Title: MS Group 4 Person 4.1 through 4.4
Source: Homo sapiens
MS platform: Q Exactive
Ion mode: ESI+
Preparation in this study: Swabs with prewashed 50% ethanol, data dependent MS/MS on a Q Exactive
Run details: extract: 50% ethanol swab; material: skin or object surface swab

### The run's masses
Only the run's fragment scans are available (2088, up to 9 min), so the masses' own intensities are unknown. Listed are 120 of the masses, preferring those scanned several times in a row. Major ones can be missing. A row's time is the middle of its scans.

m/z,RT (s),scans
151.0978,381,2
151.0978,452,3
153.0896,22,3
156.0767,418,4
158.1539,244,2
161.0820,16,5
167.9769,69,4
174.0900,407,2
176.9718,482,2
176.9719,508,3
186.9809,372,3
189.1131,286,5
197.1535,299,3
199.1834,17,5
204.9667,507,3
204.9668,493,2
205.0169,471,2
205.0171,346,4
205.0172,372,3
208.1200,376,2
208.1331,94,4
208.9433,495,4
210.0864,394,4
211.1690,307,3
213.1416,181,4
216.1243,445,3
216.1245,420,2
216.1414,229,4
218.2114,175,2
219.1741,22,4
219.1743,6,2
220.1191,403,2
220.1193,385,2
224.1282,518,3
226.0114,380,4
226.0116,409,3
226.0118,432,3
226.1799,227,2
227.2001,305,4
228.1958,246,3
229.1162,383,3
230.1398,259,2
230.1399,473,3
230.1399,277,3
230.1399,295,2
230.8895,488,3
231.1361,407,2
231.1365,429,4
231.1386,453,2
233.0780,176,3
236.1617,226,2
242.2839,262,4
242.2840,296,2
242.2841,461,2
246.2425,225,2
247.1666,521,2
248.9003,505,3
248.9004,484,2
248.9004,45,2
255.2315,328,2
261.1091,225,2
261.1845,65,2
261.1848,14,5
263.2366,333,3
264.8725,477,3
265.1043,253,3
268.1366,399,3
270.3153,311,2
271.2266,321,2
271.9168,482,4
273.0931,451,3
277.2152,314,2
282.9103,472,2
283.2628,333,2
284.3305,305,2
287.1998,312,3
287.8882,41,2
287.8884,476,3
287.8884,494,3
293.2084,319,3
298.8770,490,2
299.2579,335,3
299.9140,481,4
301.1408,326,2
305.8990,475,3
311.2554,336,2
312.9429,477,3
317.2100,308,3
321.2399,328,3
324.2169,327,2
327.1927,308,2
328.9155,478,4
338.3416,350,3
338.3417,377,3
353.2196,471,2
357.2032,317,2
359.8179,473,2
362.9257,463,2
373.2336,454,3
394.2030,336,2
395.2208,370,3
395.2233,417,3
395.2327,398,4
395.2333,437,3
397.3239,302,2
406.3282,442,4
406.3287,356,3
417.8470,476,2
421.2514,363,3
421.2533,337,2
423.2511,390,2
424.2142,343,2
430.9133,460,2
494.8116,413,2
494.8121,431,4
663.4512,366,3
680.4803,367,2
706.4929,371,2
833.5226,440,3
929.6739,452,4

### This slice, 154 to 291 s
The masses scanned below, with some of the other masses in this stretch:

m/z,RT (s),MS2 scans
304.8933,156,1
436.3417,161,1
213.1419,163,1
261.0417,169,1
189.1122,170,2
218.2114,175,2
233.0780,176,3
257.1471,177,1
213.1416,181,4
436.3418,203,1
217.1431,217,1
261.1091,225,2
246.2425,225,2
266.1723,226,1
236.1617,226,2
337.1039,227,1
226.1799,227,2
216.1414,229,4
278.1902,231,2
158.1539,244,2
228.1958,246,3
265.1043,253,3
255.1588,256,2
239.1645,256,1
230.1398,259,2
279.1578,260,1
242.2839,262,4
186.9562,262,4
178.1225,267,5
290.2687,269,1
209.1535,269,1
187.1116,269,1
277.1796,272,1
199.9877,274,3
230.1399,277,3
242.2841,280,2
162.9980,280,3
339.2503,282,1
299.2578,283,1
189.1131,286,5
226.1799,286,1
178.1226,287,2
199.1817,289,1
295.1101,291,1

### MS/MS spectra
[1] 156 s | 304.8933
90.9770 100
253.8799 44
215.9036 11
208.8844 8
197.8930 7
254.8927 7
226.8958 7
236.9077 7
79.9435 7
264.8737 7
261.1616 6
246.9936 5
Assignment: Likely inorganic or metal-containing ion.

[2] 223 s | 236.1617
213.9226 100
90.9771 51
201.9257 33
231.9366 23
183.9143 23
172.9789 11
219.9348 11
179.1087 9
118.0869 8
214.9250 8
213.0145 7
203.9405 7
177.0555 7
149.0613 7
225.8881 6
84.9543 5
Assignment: Likely inorganic or metal-containing ion.

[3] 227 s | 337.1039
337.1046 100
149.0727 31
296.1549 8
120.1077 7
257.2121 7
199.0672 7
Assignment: Best ion formula, uncertain: C16H13N6O3+. A better scan would help confirm this.

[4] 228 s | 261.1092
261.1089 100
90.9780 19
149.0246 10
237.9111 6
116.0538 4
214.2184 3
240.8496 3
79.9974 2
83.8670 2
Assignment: Best ion formula, uncertain: C13H18NaO4+. A better scan would help confirm this.

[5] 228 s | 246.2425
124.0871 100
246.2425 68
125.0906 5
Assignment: The ion is C14H32NO2+.

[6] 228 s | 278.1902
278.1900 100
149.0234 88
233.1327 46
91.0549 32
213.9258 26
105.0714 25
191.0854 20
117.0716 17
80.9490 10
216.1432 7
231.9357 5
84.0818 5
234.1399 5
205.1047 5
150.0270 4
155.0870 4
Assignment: The ion is C20H24N+.

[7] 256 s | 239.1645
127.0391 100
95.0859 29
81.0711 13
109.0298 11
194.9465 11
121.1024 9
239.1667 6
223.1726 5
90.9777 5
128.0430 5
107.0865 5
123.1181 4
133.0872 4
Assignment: Best ion formula, uncertain: C14H23O3+. A better scan would help confirm this.
Peak formulas, by exact mass: 95.0859: C7H11+ (C7H12O3 lost); 107.0865: C8H11+ (C6H12O3 lost); 127.0391: C6H7O3+ (C8H16 lost); 239.1667: precursor

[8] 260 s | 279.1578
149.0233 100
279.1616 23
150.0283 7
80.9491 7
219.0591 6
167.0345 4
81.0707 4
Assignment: [M+H]+ of C16H22O4; a weak lead is Dibutyl phthalate, CCCCOC(=O)c1ccccc1C(=O)OCCCC or something close to it. Class: Benzene and substituted derivatives.
Peak formulas, by exact mass: 81.0707: C6H9+ (C10H14O4 lost); 149.0233: C8H5O3+ (C8H18O lost); 167.0345: C8H7O4+ (C8H16 lost); 279.1616: precursor

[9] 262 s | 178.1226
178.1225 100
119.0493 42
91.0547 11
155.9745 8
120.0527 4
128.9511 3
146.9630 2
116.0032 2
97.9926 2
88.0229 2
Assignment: The ion is C11H16NO+.
Peak formulas, by exact mass: 91.0547: C7H7+ (C4H9NO lost); 119.0493: C8H7O+ (C3H9N lost); 178.1225: precursor

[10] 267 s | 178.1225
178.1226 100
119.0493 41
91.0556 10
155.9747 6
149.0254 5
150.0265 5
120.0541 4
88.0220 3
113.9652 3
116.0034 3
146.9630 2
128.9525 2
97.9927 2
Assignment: The ion is C11H16NO+. A better scan would help confirm this.
Peak formulas, by exact mass: 119.0493: C8H7O+ (C3H9N lost); 178.1226: precursor

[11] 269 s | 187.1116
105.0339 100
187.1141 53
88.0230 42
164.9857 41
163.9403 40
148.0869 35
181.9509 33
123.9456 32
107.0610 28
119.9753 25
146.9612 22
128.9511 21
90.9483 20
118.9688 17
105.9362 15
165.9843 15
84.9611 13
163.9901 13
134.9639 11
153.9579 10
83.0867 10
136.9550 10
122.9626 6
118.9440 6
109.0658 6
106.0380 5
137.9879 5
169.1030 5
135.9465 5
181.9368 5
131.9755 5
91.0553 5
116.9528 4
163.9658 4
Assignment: Low-mass fragments fit 148.0869 C8H10N3+.

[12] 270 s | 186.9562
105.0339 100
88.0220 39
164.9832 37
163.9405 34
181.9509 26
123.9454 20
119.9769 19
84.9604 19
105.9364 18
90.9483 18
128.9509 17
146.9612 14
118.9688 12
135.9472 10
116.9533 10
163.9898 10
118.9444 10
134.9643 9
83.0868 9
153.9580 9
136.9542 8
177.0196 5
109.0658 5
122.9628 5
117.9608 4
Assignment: Likely inorganic or metal-containing ion.

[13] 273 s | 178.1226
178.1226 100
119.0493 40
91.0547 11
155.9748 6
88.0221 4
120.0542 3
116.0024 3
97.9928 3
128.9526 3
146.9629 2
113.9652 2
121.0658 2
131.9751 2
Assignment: The ion is C11H16NO+.
Peak formulas, by exact mass: 91.0547: C7H7+ (C4H9NO lost); 119.0493: C8H7O+ (C3H9N lost); 121.0658: C8H9O+ (C3H7N lost); 178.1226: precursor

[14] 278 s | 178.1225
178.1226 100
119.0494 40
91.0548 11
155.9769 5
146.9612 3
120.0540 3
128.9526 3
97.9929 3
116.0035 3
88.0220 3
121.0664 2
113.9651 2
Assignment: The ion is C11H16NO+.
Peak formulas, by exact mass: 91.0548: C7H7+ (C4H9NO lost); 119.0494: C8H7O+ (C3H9N lost); 178.1226: precursor

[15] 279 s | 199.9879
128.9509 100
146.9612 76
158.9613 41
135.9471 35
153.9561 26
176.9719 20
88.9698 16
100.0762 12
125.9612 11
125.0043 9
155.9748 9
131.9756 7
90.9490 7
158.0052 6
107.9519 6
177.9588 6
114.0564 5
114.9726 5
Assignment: Likely inorganic or metal-containing ion.

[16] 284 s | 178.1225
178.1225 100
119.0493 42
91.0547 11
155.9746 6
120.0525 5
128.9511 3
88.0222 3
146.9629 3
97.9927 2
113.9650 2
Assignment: The ion is C11H16NO+.
Peak formulas, by exact mass: 91.0547: C7H7+ (C4H9NO lost); 119.0493: C8H7O+ (C3H9N lost); 178.1225: precursor

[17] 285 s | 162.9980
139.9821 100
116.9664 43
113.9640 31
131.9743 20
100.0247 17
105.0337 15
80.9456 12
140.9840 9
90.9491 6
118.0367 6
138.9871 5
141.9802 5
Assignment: Likely inorganic or metal-containing ion.

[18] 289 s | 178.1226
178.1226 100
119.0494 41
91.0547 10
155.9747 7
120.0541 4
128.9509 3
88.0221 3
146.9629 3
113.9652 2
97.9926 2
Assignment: The ion is C11H16NO+.
Peak formulas, by exact mass: 91.0547: C7H7+ (C4H9NO lost); 119.0494: C8H7O+ (C3H9N lost); 178.1226: precursor

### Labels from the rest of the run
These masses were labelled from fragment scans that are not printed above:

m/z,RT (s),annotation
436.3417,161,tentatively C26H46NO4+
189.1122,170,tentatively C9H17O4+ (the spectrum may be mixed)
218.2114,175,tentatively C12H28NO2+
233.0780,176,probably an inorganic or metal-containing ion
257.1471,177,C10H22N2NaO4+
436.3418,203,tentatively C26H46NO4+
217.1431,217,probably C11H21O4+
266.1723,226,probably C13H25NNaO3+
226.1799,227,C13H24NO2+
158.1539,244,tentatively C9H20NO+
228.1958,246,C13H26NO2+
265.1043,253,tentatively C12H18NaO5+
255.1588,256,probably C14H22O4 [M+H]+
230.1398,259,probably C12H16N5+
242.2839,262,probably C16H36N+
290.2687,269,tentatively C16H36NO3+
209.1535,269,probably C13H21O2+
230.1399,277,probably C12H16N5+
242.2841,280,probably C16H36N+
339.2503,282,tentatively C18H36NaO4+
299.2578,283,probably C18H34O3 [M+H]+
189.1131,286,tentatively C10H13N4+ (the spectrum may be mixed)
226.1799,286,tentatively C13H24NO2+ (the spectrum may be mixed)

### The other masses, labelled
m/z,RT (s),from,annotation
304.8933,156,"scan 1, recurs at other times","probably an inorganic or metal-containing ion (perhaps background, or a peak's tail)"
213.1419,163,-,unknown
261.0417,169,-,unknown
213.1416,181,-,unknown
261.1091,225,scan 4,tentatively C13H18NaO4+
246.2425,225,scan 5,probably C14H32NO2+
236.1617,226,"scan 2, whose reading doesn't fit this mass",unknown
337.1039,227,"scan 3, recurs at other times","tentatively C16H13N6O3+ (perhaps background, or a peak's tail)"
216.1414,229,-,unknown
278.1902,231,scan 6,probably C20H24N+
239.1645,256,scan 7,tentatively C14H23O3+
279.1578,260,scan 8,"tentatively Dibutyl phthalate or an isomer, C16H22O4 [M+H]+, usually a lab contaminant"
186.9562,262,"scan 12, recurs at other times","probably an inorganic or metal-containing ion (perhaps background, or a peak's tail)"
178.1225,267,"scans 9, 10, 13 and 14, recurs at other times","C11H16NO+ (perhaps background, or a peak's tail)"
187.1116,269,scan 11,unknown
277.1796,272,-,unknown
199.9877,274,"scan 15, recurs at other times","probably an inorganic or metal-containing ion (perhaps background, or a peak's tail)"
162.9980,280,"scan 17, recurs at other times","probably an inorganic or metal-containing ion (perhaps background, or a peak's tail)"
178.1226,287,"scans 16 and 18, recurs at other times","C11H16NO+ (perhaps background, or a peak's tail)"
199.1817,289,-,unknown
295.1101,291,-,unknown